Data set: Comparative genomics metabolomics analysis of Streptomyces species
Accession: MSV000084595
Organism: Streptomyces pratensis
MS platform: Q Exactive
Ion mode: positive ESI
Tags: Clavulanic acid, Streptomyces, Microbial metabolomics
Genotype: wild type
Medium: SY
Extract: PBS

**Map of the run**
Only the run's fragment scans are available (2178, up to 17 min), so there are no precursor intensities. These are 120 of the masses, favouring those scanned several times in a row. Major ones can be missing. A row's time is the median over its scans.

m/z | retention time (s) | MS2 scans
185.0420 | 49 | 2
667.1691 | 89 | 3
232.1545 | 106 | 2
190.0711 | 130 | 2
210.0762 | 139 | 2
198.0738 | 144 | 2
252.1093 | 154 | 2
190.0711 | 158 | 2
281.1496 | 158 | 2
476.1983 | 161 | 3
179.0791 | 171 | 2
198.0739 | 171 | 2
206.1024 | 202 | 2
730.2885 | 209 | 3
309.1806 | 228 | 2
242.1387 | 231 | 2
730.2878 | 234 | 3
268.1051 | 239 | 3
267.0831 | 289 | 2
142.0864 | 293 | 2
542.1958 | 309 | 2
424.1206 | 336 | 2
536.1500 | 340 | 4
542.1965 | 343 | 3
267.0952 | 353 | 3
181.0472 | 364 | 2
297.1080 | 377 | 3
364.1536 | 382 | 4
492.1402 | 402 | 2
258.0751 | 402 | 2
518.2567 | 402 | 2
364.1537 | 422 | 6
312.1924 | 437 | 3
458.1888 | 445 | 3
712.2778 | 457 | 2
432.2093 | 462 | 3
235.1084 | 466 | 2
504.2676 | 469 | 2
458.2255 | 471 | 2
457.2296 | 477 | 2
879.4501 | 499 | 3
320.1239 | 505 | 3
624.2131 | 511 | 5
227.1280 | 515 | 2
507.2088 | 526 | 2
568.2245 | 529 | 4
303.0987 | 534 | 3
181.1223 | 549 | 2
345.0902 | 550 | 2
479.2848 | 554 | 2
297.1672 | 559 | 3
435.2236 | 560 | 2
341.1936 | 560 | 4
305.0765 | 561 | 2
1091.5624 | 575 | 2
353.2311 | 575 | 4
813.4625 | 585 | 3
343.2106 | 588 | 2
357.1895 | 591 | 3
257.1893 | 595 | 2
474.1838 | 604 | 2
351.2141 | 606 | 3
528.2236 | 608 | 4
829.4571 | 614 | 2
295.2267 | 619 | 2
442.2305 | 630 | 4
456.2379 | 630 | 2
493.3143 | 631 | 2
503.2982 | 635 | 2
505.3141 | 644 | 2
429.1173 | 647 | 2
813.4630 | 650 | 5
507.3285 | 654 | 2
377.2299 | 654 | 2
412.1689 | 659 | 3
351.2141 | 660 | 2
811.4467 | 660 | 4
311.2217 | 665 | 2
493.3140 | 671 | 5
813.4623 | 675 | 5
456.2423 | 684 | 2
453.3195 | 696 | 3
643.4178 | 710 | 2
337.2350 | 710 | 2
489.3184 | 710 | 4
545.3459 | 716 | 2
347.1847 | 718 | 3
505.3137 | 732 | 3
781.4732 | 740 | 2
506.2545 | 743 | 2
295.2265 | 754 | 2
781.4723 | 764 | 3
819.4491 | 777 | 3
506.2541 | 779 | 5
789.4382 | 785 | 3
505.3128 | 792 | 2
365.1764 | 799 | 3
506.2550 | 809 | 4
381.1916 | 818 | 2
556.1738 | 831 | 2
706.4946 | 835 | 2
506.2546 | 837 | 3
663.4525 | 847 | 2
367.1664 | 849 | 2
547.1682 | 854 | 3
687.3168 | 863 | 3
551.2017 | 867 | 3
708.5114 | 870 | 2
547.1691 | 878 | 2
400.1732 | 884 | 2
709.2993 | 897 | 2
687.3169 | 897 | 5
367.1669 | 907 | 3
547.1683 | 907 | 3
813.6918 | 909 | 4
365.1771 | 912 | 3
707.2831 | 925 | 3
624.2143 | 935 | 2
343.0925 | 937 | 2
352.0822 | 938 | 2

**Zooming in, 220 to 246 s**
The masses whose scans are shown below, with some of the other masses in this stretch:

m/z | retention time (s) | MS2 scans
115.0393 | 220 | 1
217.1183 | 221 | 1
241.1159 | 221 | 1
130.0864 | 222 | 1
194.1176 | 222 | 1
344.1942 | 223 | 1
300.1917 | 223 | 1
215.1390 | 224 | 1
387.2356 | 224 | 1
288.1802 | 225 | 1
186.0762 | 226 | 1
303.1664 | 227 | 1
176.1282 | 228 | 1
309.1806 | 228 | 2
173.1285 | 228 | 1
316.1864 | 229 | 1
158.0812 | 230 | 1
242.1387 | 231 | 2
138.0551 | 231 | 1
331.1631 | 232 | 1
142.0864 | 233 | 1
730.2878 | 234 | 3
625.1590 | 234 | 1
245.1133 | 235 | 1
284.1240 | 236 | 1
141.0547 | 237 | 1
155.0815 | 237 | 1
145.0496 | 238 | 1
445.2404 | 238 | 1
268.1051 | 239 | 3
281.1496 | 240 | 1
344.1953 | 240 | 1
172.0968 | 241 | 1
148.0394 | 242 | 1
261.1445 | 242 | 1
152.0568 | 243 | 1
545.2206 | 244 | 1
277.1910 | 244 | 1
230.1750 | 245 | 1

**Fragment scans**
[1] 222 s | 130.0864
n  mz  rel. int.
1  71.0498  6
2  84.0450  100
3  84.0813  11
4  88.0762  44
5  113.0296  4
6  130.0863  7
The ion is C6H12NO2+. (p = 1.00).
Peaks:
71.0498: C4H7O+
84.0450: C4H6NO+
84.0813: C5H10N+
88.0762: C4H10NO+
130.0863: precursor

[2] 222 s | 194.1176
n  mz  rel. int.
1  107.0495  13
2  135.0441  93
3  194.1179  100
The ion is C11H16NO2+. (p = 1.00).
Peaks:
107.0495: C7H7O+
135.0441: C8H7O2+
194.1179: precursor

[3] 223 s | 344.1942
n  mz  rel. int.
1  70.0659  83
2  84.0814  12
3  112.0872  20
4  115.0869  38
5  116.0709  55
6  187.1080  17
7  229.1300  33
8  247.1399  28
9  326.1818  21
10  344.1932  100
Best ion formula, uncertain: C14H26N5O5+. (p = 0.77).
Peaks:
70.0659: C4H8N+
84.0814: C5H10N+
112.0872: C5H10N3+
115.0869: C5H11N2O+
116.0709: C5H10NO2+
187.1080: C8H15N2O3+
229.1300: C9H17N4O3+
247.1399: C9H19N4O4+
326.1818: C14H24N5O4+
344.1932: precursor

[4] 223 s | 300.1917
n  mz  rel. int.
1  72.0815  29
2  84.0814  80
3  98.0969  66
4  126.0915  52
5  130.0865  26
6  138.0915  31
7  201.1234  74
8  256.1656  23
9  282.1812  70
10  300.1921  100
Best ion formula, uncertain: C14H26N3O4+. (p = 0.86).
Peaks:
72.0815: C4H10N+
84.0814: C5H10N+
98.0969: C6H12N+
126.0915: C7H12NO+
130.0865: C6H12NO2+
138.0915: C8H12NO+
201.1234: C9H17N2O3+
256.1656: C12H22N3O3+
282.1812: C14H24N3O3+
300.1921: precursor

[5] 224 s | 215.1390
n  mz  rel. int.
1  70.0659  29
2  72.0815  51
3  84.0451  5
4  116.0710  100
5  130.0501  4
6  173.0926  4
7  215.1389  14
C10H18N2O3, [M+H]+: Valylproline or an isomer (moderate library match). CC(C)C(N)C(=O)N1CCCC1C(=O)O. (Carboxylic acids and derivatives).
Peaks:
70.0659: C4H8N+
72.0815: C4H10N+
84.0451: C4H6NO+
116.0710: C5H10NO2+
215.1389: precursor

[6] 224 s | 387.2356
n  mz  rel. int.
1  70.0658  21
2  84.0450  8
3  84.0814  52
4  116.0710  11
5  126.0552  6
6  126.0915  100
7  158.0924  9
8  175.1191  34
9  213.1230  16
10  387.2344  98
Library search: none. Candidate ion formulas, none certain: C16H31N6O5+, score 0.73. Top candidate: [M+H]+ of C16H30N6O5. Assuming C16H31N6O5+: fragment formulas: 213.1230 C10H17N2O3+, 175.1191 C6H15N4O2+, 158.0924 C6H12N3O2+, 126.0915 C7H12NO+, 126.0552 C6H8NO2+, 116.0710 C5H10NO2+, 84.0814 C5H10N+, 84.0450 C4H6NO+, 70.0658 C4H8N+.

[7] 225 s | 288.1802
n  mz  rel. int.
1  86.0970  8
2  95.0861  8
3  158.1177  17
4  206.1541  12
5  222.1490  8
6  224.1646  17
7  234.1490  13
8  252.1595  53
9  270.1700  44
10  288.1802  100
Likely formula C14H25NO5 ([M+H]+, ion C14H26NO5+). (p = 0.96).
Peaks:
86.0970: C5H12N+
95.0861: C7H11+
158.1177: C8H16NO2+
206.1541: C13H20NO+
222.1490: C13H20NO2+
224.1646: C13H22NO2+
234.1490: C14H20NO2+
252.1595: C14H22NO3+
270.1700: C14H24NO4+
288.1802: precursor

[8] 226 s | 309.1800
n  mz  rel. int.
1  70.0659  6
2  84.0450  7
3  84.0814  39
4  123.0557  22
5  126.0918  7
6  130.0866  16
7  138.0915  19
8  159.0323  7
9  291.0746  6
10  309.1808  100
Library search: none. Candidate ion formulas, none certain: C16H25N2O4+, score 0.11. Small ions: 138.0915 C8H12NO+, 130.0866 C6H12NO2+, 126.0918 C7H12NO+, 123.0557 C6H7N2O+, 84.0814 C5H10N+, 84.0450 C4H6NO+. Commonly read as 84.0814 (lysine or pipecolate immonium), 84.0450 (glutamate or glutamine fragment), though other structures fit.

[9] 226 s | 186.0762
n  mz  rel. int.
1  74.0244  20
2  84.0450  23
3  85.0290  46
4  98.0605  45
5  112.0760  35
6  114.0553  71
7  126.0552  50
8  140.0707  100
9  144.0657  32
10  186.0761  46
The ion is C8H12NO4+. (p = 0.99).
Peaks:
74.0244: C2H4NO2+
84.0450: C4H6NO+
85.0290: C4H5O2+
98.0605: C5H8NO+
112.0760: C6H10NO+
114.0553: C5H8NO2+
126.0552: C6H8NO2+
140.0707: C7H10NO2+
144.0657: C6H10NO3+
186.0761: precursor

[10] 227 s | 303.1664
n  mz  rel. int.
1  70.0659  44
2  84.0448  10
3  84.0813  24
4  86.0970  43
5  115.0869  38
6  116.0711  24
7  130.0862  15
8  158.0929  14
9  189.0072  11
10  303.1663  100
Best ion formula, uncertain: C12H23N4O5+. (p = 0.81). Likely class: Carboxylic acids and derivatives.
Peaks:
70.0659: C4H8N+
84.0448: C4H6NO+
84.0813: C5H10N+
86.0970: C5H12N+
115.0869: C5H11N2O+
116.0711: C5H10NO2+
130.0862: C6H12NO2+
158.0929: C6H12N3O2+
303.1663: precursor

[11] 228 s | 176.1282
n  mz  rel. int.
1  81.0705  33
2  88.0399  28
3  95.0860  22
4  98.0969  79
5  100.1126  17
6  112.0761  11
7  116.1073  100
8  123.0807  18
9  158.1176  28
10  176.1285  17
Likely formula C8H17NO3 ([M+H]+, ion C8H18NO3+). (p = 0.98). Likely class: Carboxylic acids and derivatives.
Ranked candidates for C8H17NO3 [M+H]+:
CCCCC(O)C(N)CC(=O)O (in silico) (0.05)
Statine, CC(C)CC(N)C(O)CC(=O)O (0.05)
not listed (0.90)
Peaks:
81.0705: C6H9+
88.0399: C3H6NO2+
95.0860: C7H11+
98.0969: C6H12N+
100.1126: C6H14N+
112.0761: C6H10NO+
116.1073: C6H14NO+
123.0807: C8H11O+
158.1176: C8H16NO2+
176.1285: precursor

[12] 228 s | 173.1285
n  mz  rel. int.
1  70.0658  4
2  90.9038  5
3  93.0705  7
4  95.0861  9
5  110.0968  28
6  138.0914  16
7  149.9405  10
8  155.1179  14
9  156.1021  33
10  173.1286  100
The ion is C8H17N2O2+. (p = 0.93).
Peaks:
70.0658: C4H8N+
93.0705: C7H9+
95.0861: C7H11+
110.0968: C7H12N+
138.0914: C8H12NO+
155.1179: C8H15N2O+
156.1021: C8H14NO2+
173.1286: precursor

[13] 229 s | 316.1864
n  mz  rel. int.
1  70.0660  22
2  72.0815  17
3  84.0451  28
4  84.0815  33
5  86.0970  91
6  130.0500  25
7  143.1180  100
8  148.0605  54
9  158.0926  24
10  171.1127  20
Likely formula C14H25N3O5 ([M+H]+, ion C14H26N3O5+). (p = 0.75).
Peaks:
70.0660: C4H8N+
72.0815: C4H10N+
84.0451: C4H6NO+
84.0815: C5H10N+
86.0970: C5H12N+
130.0500: C5H8NO3+
143.1180: C7H15N2O+
148.0605: C5H10NO4+
158.0926: C6H12N3O2+
171.1127: C8H15N2O2+

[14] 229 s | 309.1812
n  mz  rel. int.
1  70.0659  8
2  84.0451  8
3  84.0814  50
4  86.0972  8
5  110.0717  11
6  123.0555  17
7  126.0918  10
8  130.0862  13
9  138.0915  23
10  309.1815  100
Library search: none. Candidate ion formulas, none certain: C16H25N2O4+, score 0.56. Top candidate: [M+H]+ of C16H24N2O4. Assuming C16H25N2O4+: assigned product ions: 138.0915 C8H12NO+, 130.0862 C6H12NO2+, 126.0918 C7H12NO+, 123.0555 C6H7N2O+, 86.0972 C5H12N+, 84.0814 C5H10N+, 84.0451 C4H6NO+, 70.0659 C4H8N+.

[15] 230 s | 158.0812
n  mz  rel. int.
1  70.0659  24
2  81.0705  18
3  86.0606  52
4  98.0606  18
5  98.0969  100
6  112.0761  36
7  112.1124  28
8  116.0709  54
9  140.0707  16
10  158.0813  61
The ion is C7H12NO3+. (p = 0.99).
Peaks:
70.0659: C4H8N+
81.0705: C6H9+
86.0606: C4H8NO+
98.0606: C5H8NO+
112.0761: C6H10NO+
116.0709: C5H10NO2+
140.0707: C7H10NO2+
158.0813: precursor

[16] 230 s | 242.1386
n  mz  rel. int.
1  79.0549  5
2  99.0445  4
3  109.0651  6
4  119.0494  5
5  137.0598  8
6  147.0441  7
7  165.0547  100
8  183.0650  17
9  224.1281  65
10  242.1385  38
The ion is C12H20NO4+. (p = 0.98).
Peaks:
79.0549: C6H7+
99.0445: C5H7O2+
109.0651: C7H9O+
119.0494: C8H7O+
137.0598: C8H9O2+
147.0441: C9H7O2+
165.0547: C9H9O3+
183.0650: C9H11O4+
224.1281: C12H18NO3+
242.1385: precursor

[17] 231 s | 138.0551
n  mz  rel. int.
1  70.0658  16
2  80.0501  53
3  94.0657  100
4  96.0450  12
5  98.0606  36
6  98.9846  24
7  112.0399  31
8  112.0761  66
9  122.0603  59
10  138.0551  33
The ion is C7H8NO2+. (p = 0.94).
Peaks:
80.0501: C5H6N+
94.0657: C6H8N+
96.0450: C5H6NO+
112.0399: C5H6NO2+
138.0551: precursor

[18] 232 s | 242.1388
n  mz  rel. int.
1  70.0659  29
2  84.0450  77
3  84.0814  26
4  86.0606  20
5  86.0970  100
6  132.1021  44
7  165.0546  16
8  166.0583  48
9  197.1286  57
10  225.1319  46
Likely formula C12H19NO4 ([M+H]+, ion C12H20NO4+). (p = 0.72). Likely class: Carboxylic acids and derivatives.
Peaks:
70.0659: C4H8N+
84.0450: C4H6NO+
84.0814: C5H10N+
86.0606: C4H8NO+
86.0970: C5H12N+
132.1021: C6H14NO2+
165.0546: C9H9O3+

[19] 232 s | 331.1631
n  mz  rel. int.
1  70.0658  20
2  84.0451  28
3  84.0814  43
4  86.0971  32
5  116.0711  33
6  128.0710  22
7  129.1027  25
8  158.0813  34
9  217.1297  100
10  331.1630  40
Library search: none. No formula scored well. Small ions: 158.0813 C7H12NO3+, 129.1027 C6H13N2O+, 128.0710 C6H10NO2+, 116.0711 C5H10NO2+, 86.0971 C5H12N+, 84.0814 C5H10N+, 84.0451 C4H6NO+, 70.0658 C4H8N+. Commonly read as 86.0971 (leucine or isoleucine immonium), 84.0814 (lysine or pipecolate immonium), 84.0451 (glutamate or glutamine fragment), though other structures fit.

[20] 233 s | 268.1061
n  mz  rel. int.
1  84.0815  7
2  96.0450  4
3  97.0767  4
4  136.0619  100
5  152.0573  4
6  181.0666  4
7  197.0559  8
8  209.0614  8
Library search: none. No formula scored well. Small ions: 136.0619 C5H6N5+, 84.0815 C5H10N+. Commonly read as 136.0619 (protonated adenine), though other structures fit.

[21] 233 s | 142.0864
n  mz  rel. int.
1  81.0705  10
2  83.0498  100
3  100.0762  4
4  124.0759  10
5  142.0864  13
The ion is C7H12NO2+. (p = 0.96).
Peaks:
81.0705: C6H9+
83.0498: C5H7O+
100.0762: C5H10NO+
124.0759: C7H10NO+
142.0864: precursor

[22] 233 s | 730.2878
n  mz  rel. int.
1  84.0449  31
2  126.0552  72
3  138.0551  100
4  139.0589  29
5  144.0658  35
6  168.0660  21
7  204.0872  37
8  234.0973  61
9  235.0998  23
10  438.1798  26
Likely formula C28H47N3O19 ([M+H]+, ion C28H48N3O19+). (p = 0.86). Likely class: Organooxygen compounds.
Peaks:
84.0449: C4H6NO+
126.0552: C6H8NO2+
138.0551: C7H8NO2+
144.0658: C6H10NO3+
168.0660: C8H10NO3+
204.0872: C8H14NO5+
234.0973: C9H16NO6+

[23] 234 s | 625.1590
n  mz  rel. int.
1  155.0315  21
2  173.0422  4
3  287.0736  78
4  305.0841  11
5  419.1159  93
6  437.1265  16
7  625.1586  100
Likely formula C22H34O19 ([M+Na]+, ion C22H34NaO19+). (p = 0.82). Likely class: Organooxygen compounds.
Ranked candidates for C22H34O19 [M+Na]+:
Ribocitrin, O=C(O)CCC(CC(=O)O)(OC1OC(CO)C(OC2OC(CO)C(O)C2OC2OC(CO)C(O)C2O)C1O)C(=O)O (0.46)
O=C(O)CCC(CC(=O)O)(OC1OC(CO)C(OC2OC(CO)C(O)C2O)C1OC1OC(CO)C(O)C1O)C(=O)O (0.18)
not listed (0.36)
Peaks:
155.0315: C5H8NaO4+
173.0422: C5H10NaO5+
287.0736: C10H16NaO8+
305.0841: C10H18NaO9+
419.1159: C15H24NaO12+
437.1265: C15H26NaO13+
625.1586: precursor

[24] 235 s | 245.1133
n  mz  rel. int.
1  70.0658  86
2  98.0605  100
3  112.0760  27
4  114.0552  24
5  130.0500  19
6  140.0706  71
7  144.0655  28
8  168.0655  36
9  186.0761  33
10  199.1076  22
Likely formula C10H16N2O5 ([M+H]+, ion C10H17N2O5+). (p = 0.84). Likely class: Carboxylic acids and derivatives.
Peaks:
70.0658: C4H8N+
98.0605: C5H8NO+
112.0760: C6H10NO+
114.0552: C5H8NO2+
130.0500: C5H8NO3+
140.0706: C7H10NO2+
144.0655: C6H10NO3+
168.0655: C8H10NO3+
186.0761: C8H12NO4+
199.1076: C9H15N2O3+

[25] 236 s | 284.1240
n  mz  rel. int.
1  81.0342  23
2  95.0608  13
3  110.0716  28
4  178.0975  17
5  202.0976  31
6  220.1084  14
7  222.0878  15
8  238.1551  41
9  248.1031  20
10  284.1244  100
Best ion formula, uncertain: C12H18N3O5+. (p = 0.83). Likely class: Carboxylic acids and derivatives.
Ranked candidates for C12H17N3O5 [M+H]+:
Cyclopetide 2, O=C(O)CCC1N=C(O)C2CCCN2C(=O)CN=C1O (0.08)
COC(=O)CC(C)C(=O)NC(Cc1cnc[nH]1)C(=O)O (0.04)
not listed (0.88)
Peaks:
81.0342: C5H5O+
95.0608: C5H7N2+
110.0716: C5H8N3+
178.0975: C9H12N3O+
202.0976: C11H12N3O+
220.1084: C11H14N3O2+
222.0878: C10H12N3O3+
248.1031: C12H14N3O3+
284.1244: precursor

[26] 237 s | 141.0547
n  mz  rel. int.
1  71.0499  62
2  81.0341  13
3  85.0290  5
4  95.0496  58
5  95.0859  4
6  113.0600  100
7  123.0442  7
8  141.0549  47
The ion is C7H9O3+. (p = 0.99).
Peaks:
71.0499: C4H7O+
81.0341: C5H5O+
85.0290: C4H5O2+
95.0496: C6H7O+
113.0600: C6H9O2+
123.0442: C7H7O2+
141.0549: precursor

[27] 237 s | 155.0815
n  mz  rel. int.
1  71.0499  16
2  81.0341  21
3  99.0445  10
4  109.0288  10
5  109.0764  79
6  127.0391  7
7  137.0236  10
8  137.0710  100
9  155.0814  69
Likely formula C7H10N2O2 ([M+H]+, ion C7H11N2O2+). (p = 0.84).
Peaks:
71.0499: C4H7O+
81.0341: C5H5O+
99.0445: C5H7O2+
109.0288: C6H5O2+
109.0764: C6H9N2+
137.0710: C7H9N2O+
155.0814: precursor

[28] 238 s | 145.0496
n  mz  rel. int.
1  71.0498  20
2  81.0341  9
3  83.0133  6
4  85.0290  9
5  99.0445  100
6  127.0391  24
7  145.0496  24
The ion is C6H9O4+. (p = 1.00).
Peaks:
71.0498: C4H7O+
81.0341: C5H5O+
83.0133: C4H3O2+
85.0290: C4H5O2+
99.0445: C5H7O2+
127.0391: C6H7O3+
145.0496: precursor

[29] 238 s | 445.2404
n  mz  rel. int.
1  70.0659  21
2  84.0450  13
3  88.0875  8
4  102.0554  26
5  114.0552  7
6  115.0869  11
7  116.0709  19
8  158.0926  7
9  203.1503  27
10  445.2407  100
Best ion formula, uncertain: C18H33N6O7+. (p = 0.54).
Peaks:
70.0659: C4H8N+
84.0450: C4H6NO+
88.0875: C3H10N3+
102.0554: C4H8NO2+
114.0552: C5H8NO2+
115.0869: C5H11N2O+
116.0709: C5H10NO2+
158.0926: C6H12N3O2+
203.1503: C8H19N4O2+
445.2407: precursor

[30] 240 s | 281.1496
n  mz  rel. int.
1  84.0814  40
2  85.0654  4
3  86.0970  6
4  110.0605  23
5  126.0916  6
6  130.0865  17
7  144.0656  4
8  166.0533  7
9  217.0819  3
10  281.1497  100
Likely formula C14H20N2O4 ([M+H]+, ion C14H21N2O4+). (p = 0.93). Likely class: Carboxylic acids and derivatives.
Ranked candidates for C14H20N2O4 [M+H]+:
CC(=O)NC(CCCCNc1ccc(O)cc1)C(=O)O (in silico) (0.11)
not listed (0.89)
Peaks:
84.0814: C5H10N+
85.0654: C5H9O+
86.0970: C5H12N+
110.0605: C6H8NO+
126.0916: C7H12NO+
130.0865: C6H12NO2+
144.0656: C6H10NO3+
166.0533: C11H6N2+•
281.1497: precursor

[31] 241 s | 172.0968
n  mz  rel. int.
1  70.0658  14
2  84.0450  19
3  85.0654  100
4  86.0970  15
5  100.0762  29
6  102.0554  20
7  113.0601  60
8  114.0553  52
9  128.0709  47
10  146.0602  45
The ion is C8H14NO3+. (p = 0.99).
Peaks:
70.0658: C4H8N+
84.0450: C4H6NO+
85.0654: C5H9O+
86.0970: C5H12N+
100.0762: C5H10NO+
102.0554: C4H8NO2+
113.0601: C6H9O2+
114.0553: C5H8NO2+
128.0709: C6H10NO2+

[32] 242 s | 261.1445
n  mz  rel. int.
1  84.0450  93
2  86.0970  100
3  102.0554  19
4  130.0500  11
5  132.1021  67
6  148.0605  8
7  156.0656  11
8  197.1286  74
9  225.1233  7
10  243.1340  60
Likely formula C11H20N2O5 ([M+H]+, ion C11H21N2O5+). (p = 0.96). Likely class: Carboxylic acids and derivatives.
Ranked candidates for C11H20N2O5 [M+H]+:
glutamylisoleucine, CCC(C)C(NC(=O)C(N)CCC(=O)O)C(=O)O (0.43)
Glu-Leu, CC(C)CC(NC(=O)C(N)CCC(=O)O)C(=O)O (0.03)
gamma-Glu-Ile, CCC(C)C(NC(=O)CCC(N)C(=O)O)C(=O)O (0.03)
not listed (0.51)
Peaks:
84.0450: C4H6NO+
86.0970: C5H12N+
102.0554: C4H8NO2+
130.0500: C5H8NO3+
132.1021: C6H14NO2+
148.0605: C5H10NO4+
156.0656: C7H10NO3+
197.1286: C10H17N2O2+
225.1233: C11H17N2O3+
243.1340: C11H19N2O4+

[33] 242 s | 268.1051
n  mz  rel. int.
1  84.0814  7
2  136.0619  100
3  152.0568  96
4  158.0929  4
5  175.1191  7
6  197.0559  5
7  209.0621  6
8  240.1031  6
[M+H]+ of C10H13N5O4; probably Adenosine, Nc1ncnc2c1ncn2C1OC(CO)C(O)C1O or a near isomer. (p = 0.80).
Ranked candidates for C10H13N5O4 [M+H]+:
Adenosine, Nc1ncnc2c1ncn2C1OC(CO)C(O)C1O (0.40)
not listed (0.60)
Peaks:
84.0814: C5H10N+
136.0619: C5H6N5+
152.0568: C5H6N5O+
158.0929: C6H12N3O2+
197.0559: C8H9N2O4+

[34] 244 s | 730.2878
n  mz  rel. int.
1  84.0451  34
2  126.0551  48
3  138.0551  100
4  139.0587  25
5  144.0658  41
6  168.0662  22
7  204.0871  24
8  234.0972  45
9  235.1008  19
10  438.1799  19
Likely formula C28H47N3O19 ([M+H]+, ion C28H48N3O19+). (p = 0.86). Likely class: Organooxygen compounds.
Peaks:
84.0451: C4H6NO+
126.0551: C6H8NO2+
138.0551: C7H8NO2+
144.0658: C6H10NO3+
168.0662: C8H10NO3+
204.0871: C8H14NO5+
234.0972: C9H16NO6+

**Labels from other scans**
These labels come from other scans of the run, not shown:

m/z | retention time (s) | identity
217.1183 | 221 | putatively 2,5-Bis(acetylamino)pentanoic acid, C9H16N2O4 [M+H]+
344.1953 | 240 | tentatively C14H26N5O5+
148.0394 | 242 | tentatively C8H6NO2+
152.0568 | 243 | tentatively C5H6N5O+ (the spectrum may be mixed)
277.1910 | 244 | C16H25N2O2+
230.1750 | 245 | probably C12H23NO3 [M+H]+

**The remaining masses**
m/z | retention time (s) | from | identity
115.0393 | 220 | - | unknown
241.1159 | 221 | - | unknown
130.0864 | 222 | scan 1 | C6H12NO2+
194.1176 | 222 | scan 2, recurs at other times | C11H16NO2+ (perhaps background, or a peak's tail)
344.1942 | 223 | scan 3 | tentatively C14H26N5O5+
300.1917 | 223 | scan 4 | tentatively C14H26N3O4+
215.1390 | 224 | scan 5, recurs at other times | tentatively Valylproline or an isomer, C10H18N2O3 [M+H]+ (perhaps background, or a peak's tail)
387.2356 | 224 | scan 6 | unknown
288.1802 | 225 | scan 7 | probably C14H25NO5 [M+H]+
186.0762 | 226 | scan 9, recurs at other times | C8H12NO4+ (perhaps background, or a peak's tail)
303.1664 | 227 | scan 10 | tentatively C12H23N4O5+
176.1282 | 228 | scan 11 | probably C8H17NO3 [M+H]+
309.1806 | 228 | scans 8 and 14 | unknown
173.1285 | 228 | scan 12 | C8H17N2O2+
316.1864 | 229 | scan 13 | probably C14H25N3O5 [M+H]+
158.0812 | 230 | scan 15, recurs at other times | C7H12NO3+ (perhaps background, or a peak's tail)
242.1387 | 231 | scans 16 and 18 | probably C12H19NO4 [M+H]+
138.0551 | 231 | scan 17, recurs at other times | C7H8NO2+ (perhaps background, or a peak's tail)
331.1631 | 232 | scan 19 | unknown
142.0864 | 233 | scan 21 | C7H12NO2+
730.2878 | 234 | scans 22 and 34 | probably C28H47N3O19 [M+H]+
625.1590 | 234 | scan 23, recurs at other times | probably C22H34O19 [M+Na]+ (perhaps background, or a peak's tail)
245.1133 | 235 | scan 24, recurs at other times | probably C10H16N2O5 [M+H]+ (perhaps background, or a peak's tail)
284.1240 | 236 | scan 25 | tentatively C12H18N3O5+
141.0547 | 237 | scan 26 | C7H9O3+
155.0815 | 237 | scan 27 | probably C7H10N2O2 [M+H]+
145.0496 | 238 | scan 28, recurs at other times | C6H9O4+ (perhaps background, or a peak's tail)
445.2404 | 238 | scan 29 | tentatively C18H33N6O7+
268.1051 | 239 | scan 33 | likely Adenosine or an isomer, C10H13N5O4 [M+H]+
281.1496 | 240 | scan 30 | probably C14H20N2O4 [M+H]+
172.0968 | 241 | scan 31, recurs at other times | C8H14NO3+ (perhaps background, or a peak's tail)
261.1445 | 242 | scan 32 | probably C11H20N2O5 [M+H]+
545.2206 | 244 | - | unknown